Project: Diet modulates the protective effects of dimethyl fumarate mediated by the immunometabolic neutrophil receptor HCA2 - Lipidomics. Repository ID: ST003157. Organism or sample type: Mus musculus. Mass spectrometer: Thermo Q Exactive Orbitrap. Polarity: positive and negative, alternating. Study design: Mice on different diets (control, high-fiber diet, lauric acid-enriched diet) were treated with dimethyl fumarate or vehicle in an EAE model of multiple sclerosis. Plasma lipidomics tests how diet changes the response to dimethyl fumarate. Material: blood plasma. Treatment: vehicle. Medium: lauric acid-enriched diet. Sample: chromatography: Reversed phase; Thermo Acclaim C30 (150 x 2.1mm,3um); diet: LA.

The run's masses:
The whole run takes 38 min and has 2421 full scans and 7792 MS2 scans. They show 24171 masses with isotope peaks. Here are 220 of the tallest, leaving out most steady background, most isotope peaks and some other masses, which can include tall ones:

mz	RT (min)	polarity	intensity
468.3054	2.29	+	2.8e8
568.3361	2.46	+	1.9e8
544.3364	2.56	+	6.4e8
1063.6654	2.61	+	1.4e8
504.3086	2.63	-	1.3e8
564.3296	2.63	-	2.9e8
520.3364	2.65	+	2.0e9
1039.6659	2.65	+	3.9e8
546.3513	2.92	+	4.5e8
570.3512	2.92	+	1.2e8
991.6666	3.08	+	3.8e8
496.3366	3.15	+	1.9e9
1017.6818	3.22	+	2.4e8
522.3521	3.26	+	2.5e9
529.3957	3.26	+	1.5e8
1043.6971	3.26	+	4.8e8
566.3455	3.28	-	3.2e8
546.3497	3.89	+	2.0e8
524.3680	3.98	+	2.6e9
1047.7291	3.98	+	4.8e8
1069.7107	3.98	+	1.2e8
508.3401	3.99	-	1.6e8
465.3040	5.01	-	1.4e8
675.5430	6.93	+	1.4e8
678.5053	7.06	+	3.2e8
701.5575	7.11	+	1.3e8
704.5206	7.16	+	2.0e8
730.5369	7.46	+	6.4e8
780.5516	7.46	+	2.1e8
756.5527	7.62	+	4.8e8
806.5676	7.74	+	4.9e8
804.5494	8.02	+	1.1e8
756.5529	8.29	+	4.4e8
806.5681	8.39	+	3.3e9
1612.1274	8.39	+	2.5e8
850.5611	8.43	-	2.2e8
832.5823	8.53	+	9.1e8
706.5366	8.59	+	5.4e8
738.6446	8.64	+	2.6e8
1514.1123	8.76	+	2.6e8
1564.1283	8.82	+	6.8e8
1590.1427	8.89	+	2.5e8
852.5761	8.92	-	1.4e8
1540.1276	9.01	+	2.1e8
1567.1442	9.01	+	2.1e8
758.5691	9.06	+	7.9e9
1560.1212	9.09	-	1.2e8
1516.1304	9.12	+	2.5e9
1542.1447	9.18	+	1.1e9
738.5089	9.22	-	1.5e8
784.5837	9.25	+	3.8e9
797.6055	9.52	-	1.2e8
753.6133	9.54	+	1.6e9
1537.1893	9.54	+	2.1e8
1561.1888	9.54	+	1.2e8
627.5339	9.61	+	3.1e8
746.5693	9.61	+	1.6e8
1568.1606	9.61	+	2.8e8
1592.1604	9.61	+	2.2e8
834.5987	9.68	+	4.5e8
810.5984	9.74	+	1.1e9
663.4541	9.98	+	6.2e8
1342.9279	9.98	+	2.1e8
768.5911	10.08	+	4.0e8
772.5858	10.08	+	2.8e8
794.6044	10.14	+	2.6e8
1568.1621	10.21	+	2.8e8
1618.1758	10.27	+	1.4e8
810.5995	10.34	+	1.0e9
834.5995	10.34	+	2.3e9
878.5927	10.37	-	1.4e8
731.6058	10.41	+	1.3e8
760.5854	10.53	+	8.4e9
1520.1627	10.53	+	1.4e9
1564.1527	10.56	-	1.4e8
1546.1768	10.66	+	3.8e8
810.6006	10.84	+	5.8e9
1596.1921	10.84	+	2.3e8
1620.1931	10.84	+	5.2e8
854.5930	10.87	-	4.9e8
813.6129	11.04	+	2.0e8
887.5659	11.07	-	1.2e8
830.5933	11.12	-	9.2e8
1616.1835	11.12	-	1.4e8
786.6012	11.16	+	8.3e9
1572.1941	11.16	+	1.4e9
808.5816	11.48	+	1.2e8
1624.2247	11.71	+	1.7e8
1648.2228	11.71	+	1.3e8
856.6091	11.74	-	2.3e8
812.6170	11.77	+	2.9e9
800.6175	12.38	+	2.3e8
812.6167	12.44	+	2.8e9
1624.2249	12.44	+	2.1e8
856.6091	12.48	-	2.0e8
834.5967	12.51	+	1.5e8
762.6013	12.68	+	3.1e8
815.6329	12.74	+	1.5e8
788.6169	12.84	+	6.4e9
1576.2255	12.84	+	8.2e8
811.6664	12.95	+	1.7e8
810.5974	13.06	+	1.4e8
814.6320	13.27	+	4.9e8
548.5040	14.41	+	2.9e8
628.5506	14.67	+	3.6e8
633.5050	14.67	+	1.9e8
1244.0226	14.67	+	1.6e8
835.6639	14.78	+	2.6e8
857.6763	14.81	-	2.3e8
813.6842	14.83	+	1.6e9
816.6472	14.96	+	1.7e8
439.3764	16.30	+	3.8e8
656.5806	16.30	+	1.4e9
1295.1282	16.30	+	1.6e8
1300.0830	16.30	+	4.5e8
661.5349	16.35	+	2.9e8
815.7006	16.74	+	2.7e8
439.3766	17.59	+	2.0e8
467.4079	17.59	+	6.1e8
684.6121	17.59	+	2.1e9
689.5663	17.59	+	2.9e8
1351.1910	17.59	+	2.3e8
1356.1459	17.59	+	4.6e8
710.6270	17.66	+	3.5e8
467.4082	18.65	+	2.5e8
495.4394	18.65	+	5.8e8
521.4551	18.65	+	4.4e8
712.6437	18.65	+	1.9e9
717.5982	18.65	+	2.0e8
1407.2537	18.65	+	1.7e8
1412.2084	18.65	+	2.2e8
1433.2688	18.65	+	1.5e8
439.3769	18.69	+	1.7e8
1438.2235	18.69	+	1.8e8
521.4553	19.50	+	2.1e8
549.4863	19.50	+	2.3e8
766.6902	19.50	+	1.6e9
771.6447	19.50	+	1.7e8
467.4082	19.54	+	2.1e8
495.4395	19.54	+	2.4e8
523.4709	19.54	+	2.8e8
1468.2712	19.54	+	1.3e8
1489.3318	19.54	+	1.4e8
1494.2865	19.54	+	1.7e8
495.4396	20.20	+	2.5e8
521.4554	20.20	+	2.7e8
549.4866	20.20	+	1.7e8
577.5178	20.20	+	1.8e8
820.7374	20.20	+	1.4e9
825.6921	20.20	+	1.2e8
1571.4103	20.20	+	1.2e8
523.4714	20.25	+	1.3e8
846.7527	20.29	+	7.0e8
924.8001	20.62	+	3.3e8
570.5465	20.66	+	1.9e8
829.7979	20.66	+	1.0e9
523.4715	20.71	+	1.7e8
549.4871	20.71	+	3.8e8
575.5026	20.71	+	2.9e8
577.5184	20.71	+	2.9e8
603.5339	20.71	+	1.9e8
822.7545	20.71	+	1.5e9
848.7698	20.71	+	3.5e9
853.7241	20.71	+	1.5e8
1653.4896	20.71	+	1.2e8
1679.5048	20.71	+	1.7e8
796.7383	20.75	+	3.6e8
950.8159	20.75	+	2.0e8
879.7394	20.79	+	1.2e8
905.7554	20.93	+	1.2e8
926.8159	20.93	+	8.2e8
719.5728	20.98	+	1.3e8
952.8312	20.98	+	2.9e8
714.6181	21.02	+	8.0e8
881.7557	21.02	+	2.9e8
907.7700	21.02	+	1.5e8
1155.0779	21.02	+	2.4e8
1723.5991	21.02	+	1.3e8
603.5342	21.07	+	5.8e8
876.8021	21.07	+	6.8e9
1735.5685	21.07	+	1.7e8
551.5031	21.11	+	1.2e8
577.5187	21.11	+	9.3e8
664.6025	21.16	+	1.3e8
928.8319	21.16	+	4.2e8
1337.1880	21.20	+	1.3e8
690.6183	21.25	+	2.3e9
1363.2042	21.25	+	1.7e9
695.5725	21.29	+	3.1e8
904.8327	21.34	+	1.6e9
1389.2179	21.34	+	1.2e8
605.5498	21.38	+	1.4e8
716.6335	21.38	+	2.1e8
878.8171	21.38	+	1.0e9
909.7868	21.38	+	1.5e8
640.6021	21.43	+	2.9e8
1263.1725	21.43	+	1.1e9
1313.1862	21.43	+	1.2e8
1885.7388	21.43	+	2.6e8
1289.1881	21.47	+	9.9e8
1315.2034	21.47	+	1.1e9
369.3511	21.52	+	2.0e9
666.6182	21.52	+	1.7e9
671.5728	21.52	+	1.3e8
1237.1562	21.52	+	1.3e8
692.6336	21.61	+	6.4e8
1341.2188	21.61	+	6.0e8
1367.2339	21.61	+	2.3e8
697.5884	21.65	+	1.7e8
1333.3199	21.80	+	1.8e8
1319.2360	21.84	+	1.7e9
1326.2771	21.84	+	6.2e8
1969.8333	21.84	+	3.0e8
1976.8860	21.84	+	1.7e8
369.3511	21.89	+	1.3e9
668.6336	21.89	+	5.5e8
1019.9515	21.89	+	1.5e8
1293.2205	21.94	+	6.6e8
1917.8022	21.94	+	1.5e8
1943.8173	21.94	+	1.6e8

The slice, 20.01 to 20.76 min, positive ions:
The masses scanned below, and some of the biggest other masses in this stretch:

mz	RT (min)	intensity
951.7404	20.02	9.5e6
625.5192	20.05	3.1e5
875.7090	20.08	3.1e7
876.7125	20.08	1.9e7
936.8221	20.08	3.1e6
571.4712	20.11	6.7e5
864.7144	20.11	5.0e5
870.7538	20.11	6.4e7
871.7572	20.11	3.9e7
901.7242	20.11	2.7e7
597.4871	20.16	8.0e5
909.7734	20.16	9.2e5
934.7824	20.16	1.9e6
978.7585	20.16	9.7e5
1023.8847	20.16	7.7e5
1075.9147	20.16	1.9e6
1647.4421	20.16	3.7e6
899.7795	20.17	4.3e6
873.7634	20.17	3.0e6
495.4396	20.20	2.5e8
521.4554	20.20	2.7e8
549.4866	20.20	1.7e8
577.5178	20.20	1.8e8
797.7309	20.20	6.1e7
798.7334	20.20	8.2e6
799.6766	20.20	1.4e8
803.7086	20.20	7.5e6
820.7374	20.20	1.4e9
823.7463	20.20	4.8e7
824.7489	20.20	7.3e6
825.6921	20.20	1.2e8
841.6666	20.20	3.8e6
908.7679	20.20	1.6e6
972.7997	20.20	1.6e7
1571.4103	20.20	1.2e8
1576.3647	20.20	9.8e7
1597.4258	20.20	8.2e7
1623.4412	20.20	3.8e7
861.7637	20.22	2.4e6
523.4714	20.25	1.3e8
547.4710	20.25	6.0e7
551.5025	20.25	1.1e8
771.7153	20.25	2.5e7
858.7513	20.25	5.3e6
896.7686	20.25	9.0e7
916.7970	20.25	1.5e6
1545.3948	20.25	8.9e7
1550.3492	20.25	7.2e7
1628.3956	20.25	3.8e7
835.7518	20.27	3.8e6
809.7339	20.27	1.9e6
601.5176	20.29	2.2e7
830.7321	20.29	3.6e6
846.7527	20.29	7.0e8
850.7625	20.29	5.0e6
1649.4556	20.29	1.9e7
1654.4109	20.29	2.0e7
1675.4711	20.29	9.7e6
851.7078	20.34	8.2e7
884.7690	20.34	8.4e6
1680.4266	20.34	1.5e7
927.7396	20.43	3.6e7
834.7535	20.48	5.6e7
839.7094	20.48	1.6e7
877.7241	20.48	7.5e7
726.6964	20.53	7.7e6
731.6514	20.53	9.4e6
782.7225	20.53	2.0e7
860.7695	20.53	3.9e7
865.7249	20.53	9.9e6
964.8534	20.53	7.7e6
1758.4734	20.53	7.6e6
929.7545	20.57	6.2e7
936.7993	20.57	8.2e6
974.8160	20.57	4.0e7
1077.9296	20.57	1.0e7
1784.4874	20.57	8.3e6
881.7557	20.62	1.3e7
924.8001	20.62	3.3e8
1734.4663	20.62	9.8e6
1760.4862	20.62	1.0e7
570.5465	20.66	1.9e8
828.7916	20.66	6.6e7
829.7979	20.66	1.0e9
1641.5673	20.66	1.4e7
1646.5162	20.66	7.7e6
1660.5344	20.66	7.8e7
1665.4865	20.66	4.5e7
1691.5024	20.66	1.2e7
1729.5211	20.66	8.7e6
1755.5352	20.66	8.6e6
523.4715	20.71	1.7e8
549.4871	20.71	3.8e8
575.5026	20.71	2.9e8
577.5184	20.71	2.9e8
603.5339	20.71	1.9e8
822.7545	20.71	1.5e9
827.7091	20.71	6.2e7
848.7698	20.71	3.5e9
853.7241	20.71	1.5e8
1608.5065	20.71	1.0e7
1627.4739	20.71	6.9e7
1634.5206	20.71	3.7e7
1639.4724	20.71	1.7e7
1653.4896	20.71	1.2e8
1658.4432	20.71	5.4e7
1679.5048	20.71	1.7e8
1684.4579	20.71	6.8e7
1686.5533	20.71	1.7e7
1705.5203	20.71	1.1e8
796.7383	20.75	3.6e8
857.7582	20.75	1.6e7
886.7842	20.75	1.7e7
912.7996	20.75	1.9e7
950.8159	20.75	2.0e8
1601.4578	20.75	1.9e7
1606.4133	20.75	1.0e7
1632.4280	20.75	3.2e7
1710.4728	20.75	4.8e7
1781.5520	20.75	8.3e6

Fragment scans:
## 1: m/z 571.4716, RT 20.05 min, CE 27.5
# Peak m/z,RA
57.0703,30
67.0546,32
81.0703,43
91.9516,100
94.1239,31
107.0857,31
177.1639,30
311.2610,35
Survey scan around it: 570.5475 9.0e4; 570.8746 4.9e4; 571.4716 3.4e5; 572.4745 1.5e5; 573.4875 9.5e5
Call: Composition C35H64NaO4+; not identified further. Another ion of the same compound would help confirm this.
Annotated peaks:
  311.2610: C19H35O3+
  177.1639: C13H21+
  107.0857: C8H11+
  81.0703: C6H9+
  67.0546: C5H7+
  57.0703: C4H9+

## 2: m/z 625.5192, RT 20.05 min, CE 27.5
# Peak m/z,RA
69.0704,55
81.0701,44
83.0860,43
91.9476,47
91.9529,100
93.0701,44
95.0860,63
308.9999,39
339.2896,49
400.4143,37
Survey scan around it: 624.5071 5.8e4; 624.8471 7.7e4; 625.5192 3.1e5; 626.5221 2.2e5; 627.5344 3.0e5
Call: Composition C41H69O4+; not identified further. Likely class: Glycerolipids. This scan alone may not settle the call.
Annotated peaks:
  339.2896: C21H39O3+
  95.0860: C7H11+
  93.0701: C7H9+
  83.0860: C6H11+
  81.0701: C6H9+
  69.0704: C5H9+

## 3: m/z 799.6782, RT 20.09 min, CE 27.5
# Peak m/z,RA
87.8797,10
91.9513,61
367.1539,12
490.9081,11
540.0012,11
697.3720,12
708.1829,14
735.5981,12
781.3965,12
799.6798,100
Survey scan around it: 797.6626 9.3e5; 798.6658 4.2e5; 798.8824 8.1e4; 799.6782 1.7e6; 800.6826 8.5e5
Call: Composition C49H92NaO6+; not identified further. Another ion of the same compound would help confirm this. Much of the strong signal is not assigned to this ion.

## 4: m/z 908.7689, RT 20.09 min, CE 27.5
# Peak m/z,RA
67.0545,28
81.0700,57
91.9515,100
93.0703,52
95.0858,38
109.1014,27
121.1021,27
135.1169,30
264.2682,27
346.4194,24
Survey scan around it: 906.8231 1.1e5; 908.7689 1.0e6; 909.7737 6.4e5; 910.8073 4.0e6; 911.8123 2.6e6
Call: Tentative composition C58H102NO6+.
Annotated peaks:
  264.2682: C18H34N+
  135.1169: C10H15+
  121.1021: C9H13+
  109.1014: C8H13+
  95.0858: C7H11+
  93.0703: C7H9+
  81.0700: C6H9+
  67.0545: C5H7+

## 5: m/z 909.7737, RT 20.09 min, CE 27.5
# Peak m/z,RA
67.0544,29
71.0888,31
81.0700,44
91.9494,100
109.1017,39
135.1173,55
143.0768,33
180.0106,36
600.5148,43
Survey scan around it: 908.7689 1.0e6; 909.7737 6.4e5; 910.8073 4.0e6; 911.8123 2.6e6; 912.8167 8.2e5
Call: Tentative composition C58H102NO6+. What was isolated is the M+1 isotope of that ion.

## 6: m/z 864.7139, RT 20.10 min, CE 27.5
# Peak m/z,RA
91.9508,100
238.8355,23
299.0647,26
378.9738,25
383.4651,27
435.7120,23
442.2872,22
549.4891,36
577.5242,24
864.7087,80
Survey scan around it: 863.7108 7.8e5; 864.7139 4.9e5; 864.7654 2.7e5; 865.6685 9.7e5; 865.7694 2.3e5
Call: Composition C54H96NaO6+; not identified further. What was isolated is the M+1 isotope of that ion.

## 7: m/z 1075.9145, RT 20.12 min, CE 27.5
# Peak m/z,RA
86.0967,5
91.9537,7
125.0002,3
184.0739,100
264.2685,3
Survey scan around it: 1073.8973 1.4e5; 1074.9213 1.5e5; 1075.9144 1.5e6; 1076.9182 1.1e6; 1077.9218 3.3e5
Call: [M+H]+ of C65H123N2O7P; a weak lead is CCCCCC=CCC=CCCCCCCCCCCCC(=O)NC(COP(=O)([O-])OCC[N+](C)(C)C)C(C=CCCCCCCCCCCCCC)OC(=O)CCCCCCCCCC=CCCCCCCCC or something close to it.
Annotated peaks:
  184.0739: C5H15NO4P+
  86.0967: C5H12N+

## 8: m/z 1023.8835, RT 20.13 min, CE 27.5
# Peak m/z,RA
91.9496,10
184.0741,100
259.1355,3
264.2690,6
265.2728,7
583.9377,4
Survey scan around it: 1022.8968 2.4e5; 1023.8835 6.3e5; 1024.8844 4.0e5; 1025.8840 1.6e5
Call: [M+H]+ of C61H119N2O7P; a weak lead is CCCCCCCCC=CCCCCCC(=O)NC(COP(=O)([O-])OCC[N+](C)(C)C)C(C=CCCCCCCCCCCC)OC(=O)CCCCCCCCCCCCCCCCCCCCCCC or something close to it.
Annotated peaks:
  264.2690: C18H34N+
  184.0741: C5H15NO4P+

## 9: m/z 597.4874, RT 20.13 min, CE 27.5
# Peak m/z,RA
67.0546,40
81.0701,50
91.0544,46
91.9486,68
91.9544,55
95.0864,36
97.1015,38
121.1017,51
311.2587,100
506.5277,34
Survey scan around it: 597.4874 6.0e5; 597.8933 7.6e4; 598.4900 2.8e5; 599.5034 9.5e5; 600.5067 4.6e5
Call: Composition C39H65O4+; not identified further. This scan alone may not settle the call.
Annotated peaks:
  311.2587: C19H35O3+
  121.1017: C9H13+
  97.1015: C7H13+
  95.0864: C7H11+
  91.0544: C7H7+
  81.0701: C6H9+
  67.0546: C5H7+

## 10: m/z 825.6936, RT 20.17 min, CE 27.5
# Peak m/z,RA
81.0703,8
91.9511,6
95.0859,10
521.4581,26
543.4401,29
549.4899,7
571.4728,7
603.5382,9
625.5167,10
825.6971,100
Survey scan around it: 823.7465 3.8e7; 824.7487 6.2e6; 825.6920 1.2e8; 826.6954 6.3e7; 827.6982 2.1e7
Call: Ion C51H94NaO6+, likely [M+Na]+ of C51H94O6; structure open. Likely class: Glycerolipids.
Annotated peaks:
  825.6971: precursor
  625.5167: C39H70NaO4+
  95.0859: C7H11+
  81.0703: C6H9+

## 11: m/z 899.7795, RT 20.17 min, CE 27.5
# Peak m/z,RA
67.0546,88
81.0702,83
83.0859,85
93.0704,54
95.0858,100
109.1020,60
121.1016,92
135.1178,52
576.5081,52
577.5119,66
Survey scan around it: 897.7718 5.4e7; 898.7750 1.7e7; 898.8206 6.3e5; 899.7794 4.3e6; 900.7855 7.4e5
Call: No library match. Formula: undetermined. Low-mass fragments fit 135.1178 C10H15+, 121.1016 C9H13+, 109.1020 C8H13+, 95.0858 C7H11+, 93.0704 C7H9+, 83.0859 C6H11+, 81.0702 C6H9+, 67.0546 C5H7+.

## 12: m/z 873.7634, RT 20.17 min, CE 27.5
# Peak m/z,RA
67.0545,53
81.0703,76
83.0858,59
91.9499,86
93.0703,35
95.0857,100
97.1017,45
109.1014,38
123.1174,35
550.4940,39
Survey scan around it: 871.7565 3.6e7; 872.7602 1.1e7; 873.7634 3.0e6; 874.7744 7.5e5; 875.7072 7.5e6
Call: Tentative composition C54H101N2O6+. Another ion of the same compound would help confirm this.
Annotated peaks:
  123.1174: C9H15+
  109.1014: C8H13+
  97.1017: C7H13+
  95.0857: C7H11+
  93.0703: C7H9+
  83.0858: C6H11+
  81.0703: C6H9+
  67.0545: C5H7+

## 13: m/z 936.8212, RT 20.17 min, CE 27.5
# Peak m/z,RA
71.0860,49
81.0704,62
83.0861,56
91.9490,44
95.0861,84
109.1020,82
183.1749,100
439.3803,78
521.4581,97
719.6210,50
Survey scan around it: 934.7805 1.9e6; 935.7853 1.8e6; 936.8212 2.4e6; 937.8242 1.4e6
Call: Ion C57H110NO8+, likely [M+NH4]+ of C57H106O8; structure open.
Annotated peaks:
  719.6210: C45H83O6+
  521.4581: C33H61O4+
  439.3803: C27H51O4+
  183.1749: C12H23O+
  109.1020: C8H13+
  95.0861: C7H11+
  83.0861: C6H11+
  81.0704: C6H9+
  71.0860: C5H11+

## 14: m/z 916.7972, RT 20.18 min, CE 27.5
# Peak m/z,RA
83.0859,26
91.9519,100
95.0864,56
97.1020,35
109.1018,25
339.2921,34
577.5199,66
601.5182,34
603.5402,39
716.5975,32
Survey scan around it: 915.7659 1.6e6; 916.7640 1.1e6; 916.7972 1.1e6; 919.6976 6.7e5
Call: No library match. Formula: undetermined. Low-mass fragments fit 109.1018 C8H13+, 97.1020 C7H13+, 95.0864 C7H11+, 83.0859 C6H11+.

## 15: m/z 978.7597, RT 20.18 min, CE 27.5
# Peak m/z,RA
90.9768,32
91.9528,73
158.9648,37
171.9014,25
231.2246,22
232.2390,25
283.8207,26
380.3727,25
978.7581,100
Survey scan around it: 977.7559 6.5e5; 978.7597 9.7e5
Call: Tentative composition C63H102NaO6+. What was isolated is the M+1 isotope of that ion.

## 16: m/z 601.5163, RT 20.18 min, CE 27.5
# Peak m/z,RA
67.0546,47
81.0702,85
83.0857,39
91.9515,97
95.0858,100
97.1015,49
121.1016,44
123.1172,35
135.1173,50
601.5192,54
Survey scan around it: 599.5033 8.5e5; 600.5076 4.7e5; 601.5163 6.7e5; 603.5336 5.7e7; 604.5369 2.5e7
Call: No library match. Formula: undetermined. Low-mass fragments fit 135.1173 C10H15+, 123.1172 C9H15+, 121.1016 C9H13+, 97.1015 C7H13+, 95.0858 C7H11+, 83.0857 C6H11+, 81.0702 C6H9+, 67.0546 C5H7+.

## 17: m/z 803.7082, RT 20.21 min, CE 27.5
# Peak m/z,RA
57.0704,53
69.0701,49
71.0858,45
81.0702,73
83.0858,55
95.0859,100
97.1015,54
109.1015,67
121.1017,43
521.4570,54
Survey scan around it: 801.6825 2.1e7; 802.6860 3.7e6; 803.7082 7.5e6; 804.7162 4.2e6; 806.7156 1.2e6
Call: Comes out with scan 10, and the two masses fit one molecule, C51H94O6, as [M+Na]+ there and [M+H]+ here. So this ion is probably C51H95O6+.
Annotated peaks:
  521.4570: C33H61O4+
  121.1017: C9H13+
  109.1015: C8H13+
  97.1015: C7H13+
  95.0859: C7H11+
  83.0858: C6H11+
  81.0702: C6H9+
  71.0858: C5H11+
  69.0701: C5H9+
  57.0704: C4H9+

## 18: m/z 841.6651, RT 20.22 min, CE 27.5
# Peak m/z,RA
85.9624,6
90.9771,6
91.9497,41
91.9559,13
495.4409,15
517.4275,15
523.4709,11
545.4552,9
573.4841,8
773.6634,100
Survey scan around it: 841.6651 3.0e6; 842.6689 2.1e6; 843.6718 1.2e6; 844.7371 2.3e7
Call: Comes out with scan 10, and together they fit one molecule, C51H94O6, as [M+Na]+ there and [M+K]+ here. The ion is then C51H94KO6+.

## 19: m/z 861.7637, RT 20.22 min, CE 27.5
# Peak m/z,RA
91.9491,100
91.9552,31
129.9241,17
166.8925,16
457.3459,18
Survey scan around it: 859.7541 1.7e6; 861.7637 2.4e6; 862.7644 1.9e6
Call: Tentative composition C53H101N2O6+. Another ion of the same compound would help confirm this. Much of the strong signal is not assigned to this ion.

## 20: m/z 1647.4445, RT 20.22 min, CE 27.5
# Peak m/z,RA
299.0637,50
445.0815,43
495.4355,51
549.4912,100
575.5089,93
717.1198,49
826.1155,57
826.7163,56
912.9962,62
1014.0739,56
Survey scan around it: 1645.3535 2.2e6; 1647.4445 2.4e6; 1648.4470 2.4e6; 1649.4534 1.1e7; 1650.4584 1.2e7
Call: Composition C104H192NO12+; not identified further. Another ion of the same compound would help confirm this. Much of the strong signal is not assigned to this ion.

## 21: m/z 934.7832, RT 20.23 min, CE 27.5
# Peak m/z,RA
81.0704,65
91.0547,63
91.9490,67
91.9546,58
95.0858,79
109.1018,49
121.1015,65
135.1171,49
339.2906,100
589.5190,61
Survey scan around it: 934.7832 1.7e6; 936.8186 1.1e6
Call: Tentative composition C60H104NO6+.
Annotated peaks:
  589.5190: C38H69O4+
  339.2906: C21H39O3+
  135.1171: C10H15+
  121.1015: C9H13+
  109.1018: C8H13+
  95.0858: C7H11+
  91.0547: C7H7+
  81.0704: C6H9+

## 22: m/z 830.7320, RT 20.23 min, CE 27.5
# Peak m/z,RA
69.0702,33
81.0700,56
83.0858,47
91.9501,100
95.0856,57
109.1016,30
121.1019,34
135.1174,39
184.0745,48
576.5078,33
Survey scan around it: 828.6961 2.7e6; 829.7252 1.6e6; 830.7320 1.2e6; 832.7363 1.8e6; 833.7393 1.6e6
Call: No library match. Formula: undetermined. Low-mass fragments fit 135.1174 C10H15+, 121.1019 C9H13+, 109.1016 C8H13+, 83.0858 C6H11+, 81.0700 C6H9+, 69.0702 C5H9+.

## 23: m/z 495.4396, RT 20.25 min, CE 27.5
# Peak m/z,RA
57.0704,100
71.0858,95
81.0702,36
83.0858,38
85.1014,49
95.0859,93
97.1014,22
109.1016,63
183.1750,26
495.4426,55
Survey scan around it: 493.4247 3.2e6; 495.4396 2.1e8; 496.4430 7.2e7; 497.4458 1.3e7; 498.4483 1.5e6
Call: Tentative composition C31H59O4+.
Annotated peaks:
  495.4426: precursor
  183.1750: C12H23O+
  109.1016: C8H13+
  97.1014: C7H13+
  95.0859: C7H11+
  85.1014: C6H13+
  83.0858: C6H11+
  81.0702: C6H9+
  71.0858: C5H11+
  57.0704: C4H9+

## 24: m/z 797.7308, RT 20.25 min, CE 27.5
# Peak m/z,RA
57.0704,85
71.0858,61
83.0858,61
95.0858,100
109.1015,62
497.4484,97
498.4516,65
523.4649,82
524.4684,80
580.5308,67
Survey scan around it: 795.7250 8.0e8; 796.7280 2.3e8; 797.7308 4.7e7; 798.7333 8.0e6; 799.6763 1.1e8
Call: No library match. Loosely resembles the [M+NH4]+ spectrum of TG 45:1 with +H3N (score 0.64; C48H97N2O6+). Formula: undetermined. Low-mass fragments fit 109.1015 C8H13+, 95.0858 C7H11+, 83.0858 C6H11+, 71.0858 C5H11+, 57.0704 C4H9+.

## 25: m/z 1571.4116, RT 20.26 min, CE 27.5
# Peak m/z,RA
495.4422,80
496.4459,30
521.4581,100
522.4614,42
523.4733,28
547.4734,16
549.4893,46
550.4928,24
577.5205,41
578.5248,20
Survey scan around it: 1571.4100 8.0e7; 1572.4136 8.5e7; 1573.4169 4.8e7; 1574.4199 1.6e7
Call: Composition C98H188NO12+; not identified further. Another ion of the same compound would help confirm this. Much of the strong signal is not assigned to this ion.

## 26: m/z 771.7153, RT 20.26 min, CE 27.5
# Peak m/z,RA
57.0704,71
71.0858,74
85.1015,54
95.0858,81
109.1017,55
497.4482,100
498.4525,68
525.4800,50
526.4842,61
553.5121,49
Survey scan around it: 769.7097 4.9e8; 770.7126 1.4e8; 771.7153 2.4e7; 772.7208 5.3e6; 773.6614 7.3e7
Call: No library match. Formula: undetermined. Low-mass fragments fit 109.1017 C8H13+, 95.0858 C7H11+, 85.1015 C6H13+, 71.0858 C5H11+, 57.0704 C4H9+.

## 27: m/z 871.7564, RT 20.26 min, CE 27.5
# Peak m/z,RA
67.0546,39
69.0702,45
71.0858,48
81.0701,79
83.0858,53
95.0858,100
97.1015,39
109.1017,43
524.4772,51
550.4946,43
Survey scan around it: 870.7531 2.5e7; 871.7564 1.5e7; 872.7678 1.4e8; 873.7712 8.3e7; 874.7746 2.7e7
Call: Composition C55H100NO6+; not identified further. What was isolated is the M+1 isotope of that ion.

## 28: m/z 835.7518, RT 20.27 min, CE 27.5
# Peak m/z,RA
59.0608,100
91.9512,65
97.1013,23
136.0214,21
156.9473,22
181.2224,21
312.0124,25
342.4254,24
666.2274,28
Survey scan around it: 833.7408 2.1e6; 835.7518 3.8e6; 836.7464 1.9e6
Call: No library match. Formula: undetermined. Low-mass fragments fit 97.1013 C7H13+, 59.0608 C2H7N2+.

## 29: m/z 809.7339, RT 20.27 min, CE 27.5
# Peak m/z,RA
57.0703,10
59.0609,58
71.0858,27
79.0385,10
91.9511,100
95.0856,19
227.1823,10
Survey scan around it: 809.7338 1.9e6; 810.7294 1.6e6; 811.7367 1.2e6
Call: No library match. Formula: undetermined. Low-mass fragments fit 79.0385 C2H7O3+, 71.0858 C5H11+, 59.0609 C2H7N2+, 57.0703 C4H9+.

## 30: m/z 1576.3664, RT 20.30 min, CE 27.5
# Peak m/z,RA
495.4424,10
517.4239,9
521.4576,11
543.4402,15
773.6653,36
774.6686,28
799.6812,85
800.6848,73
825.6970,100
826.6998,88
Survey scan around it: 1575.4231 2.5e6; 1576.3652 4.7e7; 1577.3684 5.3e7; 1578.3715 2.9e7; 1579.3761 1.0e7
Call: Composition C98H184NaO12+; not identified further. Another ion of the same compound would help confirm this. Much of the strong signal is not assigned to this ion.

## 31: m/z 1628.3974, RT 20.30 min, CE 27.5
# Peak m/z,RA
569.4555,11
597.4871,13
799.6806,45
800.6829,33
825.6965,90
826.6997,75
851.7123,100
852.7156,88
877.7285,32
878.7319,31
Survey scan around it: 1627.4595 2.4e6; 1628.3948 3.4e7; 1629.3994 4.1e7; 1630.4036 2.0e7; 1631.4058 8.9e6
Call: Comes out with scan 10, and the two masses fit one molecule, C51H94O6, as [M+Na]+ there and [2M+Na]+ here. The ion is then C102H188NaO12+.

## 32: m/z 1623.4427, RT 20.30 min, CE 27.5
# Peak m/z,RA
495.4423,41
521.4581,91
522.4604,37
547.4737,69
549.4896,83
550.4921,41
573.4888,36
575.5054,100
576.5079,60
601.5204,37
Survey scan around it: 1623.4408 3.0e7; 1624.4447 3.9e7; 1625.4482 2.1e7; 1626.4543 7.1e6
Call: Composition C102H192NO12+; not identified further. Another ion of the same compound would help confirm this. Much of the strong signal is not assigned to this ion.

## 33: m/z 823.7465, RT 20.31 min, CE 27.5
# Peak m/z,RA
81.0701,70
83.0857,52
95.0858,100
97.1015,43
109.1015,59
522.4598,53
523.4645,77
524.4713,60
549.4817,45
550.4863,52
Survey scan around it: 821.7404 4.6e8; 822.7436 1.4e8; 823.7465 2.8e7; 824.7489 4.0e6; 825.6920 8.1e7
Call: Tentative composition C50H99N2O6+. Another ion of the same compound would help confirm this.
Annotated peaks:
  550.4863: C34H64NO4+
  549.4817: C30H65N2O6+
  524.4713: C32H62NO4+
  109.1015: C8H13+
  97.1015: C7H13+
  95.0858: C7H11+
  83.0857: C6H11+
  81.0701: C6H9+

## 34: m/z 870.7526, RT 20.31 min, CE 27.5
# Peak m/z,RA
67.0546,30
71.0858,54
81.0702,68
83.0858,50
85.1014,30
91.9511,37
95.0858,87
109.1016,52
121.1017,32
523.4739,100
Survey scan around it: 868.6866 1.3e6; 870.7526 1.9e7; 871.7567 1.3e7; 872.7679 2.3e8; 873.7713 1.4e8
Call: Ion C55H100NO6+, likely [M+NH4]+ of C55H96O6; structure open.
Annotated peaks:
  523.4739: C33H63O4+
  121.1017: C9H13+
  109.1016: C8H13+
  95.0858: C7H11+
  85.1014: C6H13+
  83.0858: C6H11+
  81.0702: C6H9+
  71.0858: C5H11+
  67.0546: C5H7+

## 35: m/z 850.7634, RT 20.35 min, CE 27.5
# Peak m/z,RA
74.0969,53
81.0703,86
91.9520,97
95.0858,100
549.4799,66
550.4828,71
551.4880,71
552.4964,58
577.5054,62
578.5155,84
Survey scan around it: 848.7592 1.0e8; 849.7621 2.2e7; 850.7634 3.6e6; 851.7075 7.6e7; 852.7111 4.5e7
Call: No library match. Formula: undetermined. Low-mass fragments fit 95.0858 C7H11+, 81.0703 C6H9+, 74.0969 C4H12N+.

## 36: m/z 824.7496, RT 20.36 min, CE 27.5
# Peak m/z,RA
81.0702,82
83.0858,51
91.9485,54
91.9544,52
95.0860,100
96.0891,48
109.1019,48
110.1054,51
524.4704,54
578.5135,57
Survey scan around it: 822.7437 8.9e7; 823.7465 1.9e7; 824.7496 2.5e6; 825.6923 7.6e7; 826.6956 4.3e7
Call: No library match. Formula: undetermined. Low-mass fragments fit 109.1019 C8H13+, 95.0860 C7H11+, 83.0858 C6H11+, 81.0702 C6H9+.

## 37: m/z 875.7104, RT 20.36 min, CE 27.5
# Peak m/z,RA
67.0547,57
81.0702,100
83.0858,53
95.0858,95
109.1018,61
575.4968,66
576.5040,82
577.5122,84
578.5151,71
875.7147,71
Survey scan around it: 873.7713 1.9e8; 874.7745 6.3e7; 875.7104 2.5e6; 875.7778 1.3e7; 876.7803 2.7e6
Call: Appears at about the same time as scan 34, and together they fit one molecule, C55H96O6, as [M+NH4]+ there and [M+Na]+ here. The ion is then C55H96NaO6+.
Annotated peaks:
  875.7147: precursor
  109.1018: C8H13+
  95.0858: C7H11+
  83.0858: C6H11+
  81.0702: C6H9+
  67.0547: C5H7+

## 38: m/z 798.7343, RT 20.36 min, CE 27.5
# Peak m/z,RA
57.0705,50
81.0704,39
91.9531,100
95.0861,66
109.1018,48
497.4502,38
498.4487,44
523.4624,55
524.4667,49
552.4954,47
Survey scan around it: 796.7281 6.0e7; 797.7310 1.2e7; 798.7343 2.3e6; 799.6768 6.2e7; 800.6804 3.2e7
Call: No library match. Formula: undetermined. Low-mass fragments fit 109.1018 C8H13+, 95.0861 C7H11+, 81.0704 C6H9+, 57.0705 C4H9+.

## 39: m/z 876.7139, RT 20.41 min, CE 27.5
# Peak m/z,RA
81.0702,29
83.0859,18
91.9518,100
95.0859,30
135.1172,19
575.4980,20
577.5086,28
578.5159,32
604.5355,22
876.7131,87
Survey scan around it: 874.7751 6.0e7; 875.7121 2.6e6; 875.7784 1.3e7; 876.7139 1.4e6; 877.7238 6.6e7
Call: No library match. Formula: undetermined. Low-mass fragments fit 135.1172 C10H15+, 95.0859 C7H11+, 83.0859 C6H11+, 81.0702 C6H9+. The spectrum may be mixed.

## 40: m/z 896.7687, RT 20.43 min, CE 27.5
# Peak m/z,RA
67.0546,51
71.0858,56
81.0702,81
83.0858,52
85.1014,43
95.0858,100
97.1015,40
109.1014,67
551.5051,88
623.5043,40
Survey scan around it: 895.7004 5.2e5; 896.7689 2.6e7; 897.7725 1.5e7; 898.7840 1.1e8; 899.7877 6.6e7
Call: Composition C57H102NO6+; not identified further. Likely class: Glycerolipids.
Annotated peaks:
  623.5043: C41H67O4+
  551.5051: C35H67O4+
  109.1014: C8H13+
  97.1015: C7H13+
  95.0858: C7H11+
  85.1014: C6H13+
  83.0858: C6H11+
  81.0702: C6H9+
  71.0858: C5H11+
  67.0546: C5H7+

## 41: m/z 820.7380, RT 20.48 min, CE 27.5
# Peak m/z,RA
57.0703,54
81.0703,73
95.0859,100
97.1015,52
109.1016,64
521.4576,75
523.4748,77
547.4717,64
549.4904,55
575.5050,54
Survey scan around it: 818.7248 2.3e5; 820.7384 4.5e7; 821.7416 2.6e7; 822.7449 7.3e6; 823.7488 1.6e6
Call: This mass peaks at the same time as that of scan 10, and together they fit one molecule, C51H94O6, as [M+Na]+ there and [M+NH4]+ here. Lipid: TG 48:2 (C51H94O6, [M+NH4]+). Sum composition; the individual chains are not resolved.
Annotated peaks:
  575.5050: C37H67O4+
  549.4904: C35H65O4+
  547.4717: C35H63O4+
  523.4748: C33H63O4+
  521.4576: C33H61O4+
  109.1016: C8H13+
  97.1015: C7H13+
  95.0859: C7H11+
  81.0703: C6H9+
  57.0703: C4H9+

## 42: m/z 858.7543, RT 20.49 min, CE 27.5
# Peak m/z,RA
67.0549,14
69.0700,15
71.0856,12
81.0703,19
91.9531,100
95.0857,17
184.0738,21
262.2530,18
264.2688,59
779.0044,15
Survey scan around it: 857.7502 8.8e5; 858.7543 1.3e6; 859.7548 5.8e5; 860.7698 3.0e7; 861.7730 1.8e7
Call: Tentative composition C54H100NO6+. This scan alone may not settle the call.
Annotated peaks:
  264.2688: C18H34N+
  262.2530: C18H32N+
  95.0857: C7H11+
  81.0703: C6H9+
  71.0856: C5H11+
  69.0700: C5H9+
  67.0549: C5H7+

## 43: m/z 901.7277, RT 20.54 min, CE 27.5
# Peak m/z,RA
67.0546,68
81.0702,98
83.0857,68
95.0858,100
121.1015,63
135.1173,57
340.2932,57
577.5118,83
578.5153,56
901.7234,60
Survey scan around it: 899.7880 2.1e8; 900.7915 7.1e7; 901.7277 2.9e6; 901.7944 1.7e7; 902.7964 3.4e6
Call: Tentative composition C57H98NaO6+.
Annotated peaks:
  901.7234: precursor
  135.1173: C10H15+
  121.1015: C9H13+
  95.0858: C7H11+
  83.0857: C6H11+
  81.0702: C6H9+
  67.0546: C5H7+

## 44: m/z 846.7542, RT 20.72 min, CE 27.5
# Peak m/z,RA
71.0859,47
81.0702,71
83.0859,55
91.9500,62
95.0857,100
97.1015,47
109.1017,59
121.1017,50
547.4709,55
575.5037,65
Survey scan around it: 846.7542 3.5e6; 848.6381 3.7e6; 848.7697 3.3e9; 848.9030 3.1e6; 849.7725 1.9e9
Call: Level 3: TG 50:3 | C53H96O6 | [M+NH4]+. Only the total of carbons and double bonds is known.
Annotated peaks:
  575.5037: C37H67O4+
  547.4709: C35H63O4+
  121.1017: C9H13+
  109.1017: C8H13+
  97.1015: C7H13+
  95.0857: C7H11+
  83.0859: C6H11+
  81.0702: C6H9+
  71.0859: C5H11+

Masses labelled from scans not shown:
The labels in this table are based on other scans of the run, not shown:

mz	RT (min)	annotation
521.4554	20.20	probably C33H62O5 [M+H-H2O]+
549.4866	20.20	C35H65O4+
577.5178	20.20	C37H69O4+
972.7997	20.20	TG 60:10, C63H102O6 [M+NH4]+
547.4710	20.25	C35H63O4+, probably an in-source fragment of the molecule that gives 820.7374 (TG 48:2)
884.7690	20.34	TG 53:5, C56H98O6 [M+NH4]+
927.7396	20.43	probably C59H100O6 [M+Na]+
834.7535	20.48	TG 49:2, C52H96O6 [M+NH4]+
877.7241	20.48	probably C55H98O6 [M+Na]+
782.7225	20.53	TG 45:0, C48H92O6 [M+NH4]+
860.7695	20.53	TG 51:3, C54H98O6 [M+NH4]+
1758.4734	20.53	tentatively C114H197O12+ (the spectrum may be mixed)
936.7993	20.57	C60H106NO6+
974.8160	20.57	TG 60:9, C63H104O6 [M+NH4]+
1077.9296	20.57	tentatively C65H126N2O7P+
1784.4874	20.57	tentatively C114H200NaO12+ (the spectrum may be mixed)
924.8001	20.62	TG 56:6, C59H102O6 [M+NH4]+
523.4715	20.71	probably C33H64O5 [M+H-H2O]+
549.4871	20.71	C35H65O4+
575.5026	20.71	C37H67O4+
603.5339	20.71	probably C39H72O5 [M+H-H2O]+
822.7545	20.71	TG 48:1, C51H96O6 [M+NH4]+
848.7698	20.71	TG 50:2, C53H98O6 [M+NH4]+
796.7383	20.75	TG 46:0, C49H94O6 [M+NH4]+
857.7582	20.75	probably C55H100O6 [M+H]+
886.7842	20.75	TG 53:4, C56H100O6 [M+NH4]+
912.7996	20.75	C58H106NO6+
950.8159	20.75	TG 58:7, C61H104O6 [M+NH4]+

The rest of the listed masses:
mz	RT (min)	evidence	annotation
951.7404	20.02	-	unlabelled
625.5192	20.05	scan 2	probably C41H69O4+
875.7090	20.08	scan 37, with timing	probably [M+Na]+ of the molecule that gives 870.7538 (C55H96O6)
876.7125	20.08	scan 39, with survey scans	probably an isotope peak of 875.7090
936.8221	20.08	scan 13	probably C57H106O8 [M+NH4]+
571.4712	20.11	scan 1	probably C35H64NaO4+
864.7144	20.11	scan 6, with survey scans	probably an isotope peak of 863.7101
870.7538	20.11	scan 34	probably C55H96O6 [M+NH4]+
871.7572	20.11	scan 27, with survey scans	probably an isotope peak of 870.7538
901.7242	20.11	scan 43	tentatively C57H98NaO6+
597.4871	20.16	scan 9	probably C39H65O4+
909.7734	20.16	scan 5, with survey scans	probably an isotope peak of 908.7679
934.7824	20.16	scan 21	tentatively C60H104NO6+
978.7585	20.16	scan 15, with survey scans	probably an isotope peak of 977.7553
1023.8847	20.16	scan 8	tentatively CCCCCCCCC=CCCCCCC(=O)NC(COP(=O)([O-])OCC[N+](C)(C)C)C(C=CCCCCCCCCCCC)OC(=O)CCCCCCCCCCCCCCCCCCCCCCC or an isomer, C61H119N2O7P [M+H]+
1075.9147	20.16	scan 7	tentatively CCCCCC=CCC=CCCCCCCCCCCCC(=O)NC(COP(=O)([O-])OCC[N+](C)(C)C)C(C=CCCCCCCCCCCCCC)OC(=O)CCCCCCCCCC=CCCCCCCCC or an isomer, C65H123N2O7P [M+H]+
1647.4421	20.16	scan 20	probably C104H192NO12+ (the spectrum may be mixed)
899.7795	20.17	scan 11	unlabelled
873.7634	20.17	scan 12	tentatively C54H101N2O6+
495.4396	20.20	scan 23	tentatively C31H59O4+
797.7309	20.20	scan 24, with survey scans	probably an isotope peak of 794.7222
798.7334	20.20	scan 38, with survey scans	probably an isotope peak of 794.7222
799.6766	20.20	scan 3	probably C49H92NaO6+ (the spectrum may be mixed)
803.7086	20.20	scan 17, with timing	probably [M+H]+ of the molecule that gives 820.7374 (TG 48:2)
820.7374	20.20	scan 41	TG 48:2, C51H94O6 [M+NH4]+
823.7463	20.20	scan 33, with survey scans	probably an isotope peak of 820.7374, and not the ion that its scan alone suggests
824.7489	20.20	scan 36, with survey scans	probably an isotope peak of 820.7374
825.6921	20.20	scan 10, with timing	probably [M+Na]+ of the molecule that gives 820.7374 (TG 48:2)
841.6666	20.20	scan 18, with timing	probably [M+K]+ of the molecule that gives 820.7374 (TG 48:2)
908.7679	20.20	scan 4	tentatively C58H102NO6+
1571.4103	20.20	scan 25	probably C98H188NO12+ (the spectrum may be mixed)
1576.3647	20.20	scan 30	probably C98H184NaO12+ (the spectrum may be mixed)
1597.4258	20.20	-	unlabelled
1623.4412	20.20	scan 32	probably C102H192NO12+ (the spectrum may be mixed)
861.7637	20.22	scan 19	tentatively C53H101N2O6+ (the spectrum may be mixed)
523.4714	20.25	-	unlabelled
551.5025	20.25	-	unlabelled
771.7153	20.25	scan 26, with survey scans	probably an isotope peak of 768.7065
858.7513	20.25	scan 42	tentatively C54H100NO6+
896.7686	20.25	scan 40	C57H102NO6+
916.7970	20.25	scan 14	unlabelled
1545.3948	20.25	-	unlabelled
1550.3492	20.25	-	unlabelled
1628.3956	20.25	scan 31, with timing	probably [2M+Na]+ of the molecule that gives 820.7374 (TG 48:2)
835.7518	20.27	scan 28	unlabelled
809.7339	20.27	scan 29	unlabelled
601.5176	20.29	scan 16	unlabelled
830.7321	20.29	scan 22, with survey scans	probably an isotope peak of 829.7280
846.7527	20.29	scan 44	TG 50:3, C53H96O6 [M+NH4]+
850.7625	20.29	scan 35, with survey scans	probably an isotope peak of 846.7527
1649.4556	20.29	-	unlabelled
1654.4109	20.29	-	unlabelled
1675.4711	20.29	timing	probably [2M+NH4]+ of the molecule that gives 846.7527 (TG 50:3)
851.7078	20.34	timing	probably [M+Na]+ of the molecule that gives 846.7527 (TG 50:3)
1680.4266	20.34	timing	probably [2M+Na]+ of the molecule that gives 846.7527 (TG 50:3)
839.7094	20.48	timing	probably [M+Na]+ of the molecule that gives 834.7535 (TG 49:2)
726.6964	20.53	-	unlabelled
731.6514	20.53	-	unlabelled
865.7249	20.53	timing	probably [M+Na]+ of the molecule that gives 860.7695 (TG 51:3)
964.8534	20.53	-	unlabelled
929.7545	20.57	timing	probably [M+Na]+ of the molecule that gives 924.8001 (TG 56:6)
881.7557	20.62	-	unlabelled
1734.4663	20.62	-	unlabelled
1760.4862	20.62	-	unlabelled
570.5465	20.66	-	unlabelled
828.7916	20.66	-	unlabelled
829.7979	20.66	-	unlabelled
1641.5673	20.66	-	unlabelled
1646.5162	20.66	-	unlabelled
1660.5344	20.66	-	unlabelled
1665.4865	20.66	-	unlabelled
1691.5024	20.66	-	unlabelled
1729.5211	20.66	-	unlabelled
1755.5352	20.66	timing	probably [2M+NH4]+ of the molecule that gives 886.7842 (TG 53:4)
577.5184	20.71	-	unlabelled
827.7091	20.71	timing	probably [M+Na]+ of the molecule that gives 822.7545 (TG 48:1)
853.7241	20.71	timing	probably [M+Na]+ of the molecule that gives 848.7698 (TG 50:2)
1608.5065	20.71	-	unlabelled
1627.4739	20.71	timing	probably [2M+NH4]+ of the molecule that gives 822.7545 (TG 48:1)
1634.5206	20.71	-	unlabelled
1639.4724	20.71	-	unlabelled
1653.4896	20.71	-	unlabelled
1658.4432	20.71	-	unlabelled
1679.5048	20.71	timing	probably [2M+NH4]+ of the molecule that gives 848.7698 (TG 50:2)
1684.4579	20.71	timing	probably [2M+Na]+ of the molecule that gives 848.7698 (TG 50:2)
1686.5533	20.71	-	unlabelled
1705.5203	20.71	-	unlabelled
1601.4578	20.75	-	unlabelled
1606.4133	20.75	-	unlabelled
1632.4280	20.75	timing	probably [2M+Na]+ of the molecule that gives 822.7545 (TG 48:1)
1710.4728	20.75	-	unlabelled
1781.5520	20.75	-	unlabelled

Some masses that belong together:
- At 20.11 min, 2 masses probably come from one molecule, C55H96O6: 870.7538 [M+NH4]+ and 875.7090 [M+Na]+.
- At 20.20 min, 6 masses probably come from one molecule, TG 48:2 (C51H94O6): 820.7374 [M+NH4]+, 803.7086 [M+H]+, 825.6921 [M+Na]+, 841.6666 [M+K]+, 1628.3956 [2M+Na]+ and 547.4710 fragment.
- At 20.29 min, 4 masses probably come from one molecule, TG 50:3 (C53H96O6): 846.7527 [M+NH4]+, 851.7078 [M+Na]+, 1680.4266 [2M+Na]+ and 1675.4711 [2M+NH4]+.
- At 20.48 min, 2 masses probably come from one molecule, TG 49:2 (C52H96O6): 834.7535 [M+NH4]+ and 839.7094 [M+Na]+.
- At 20.53 min, 2 masses probably come from one molecule, TG 51:3 (C54H98O6): 860.7695 [M+NH4]+ and 865.7249 [M+Na]+.
- At 20.62 min, 2 masses probably come from one molecule, TG 56:6 (C59H102O6): 924.8001 [M+NH4]+ and 929.7545 [M+Na]+.
- At 20.71 min, 4 masses probably come from one molecule, TG 50:2 (C53H98O6): 848.7698 [M+NH4]+, 853.7241 [M+Na]+, 1684.4579 [2M+Na]+ and 1679.5048 [2M+NH4]+.
- At 20.71 min, 4 masses probably come from one molecule, TG 48:1 (C51H96O6): 822.7545 [M+NH4]+, 827.7091 [M+Na]+, 1632.4280 [2M+Na]+ and 1627.4739 [2M+NH4]+.
- At 20.75 min, 2 masses probably come from one molecule, TG 53:4 (C56H100O6): 886.7842 [M+NH4]+ and 1755.5352 [2M+NH4]+.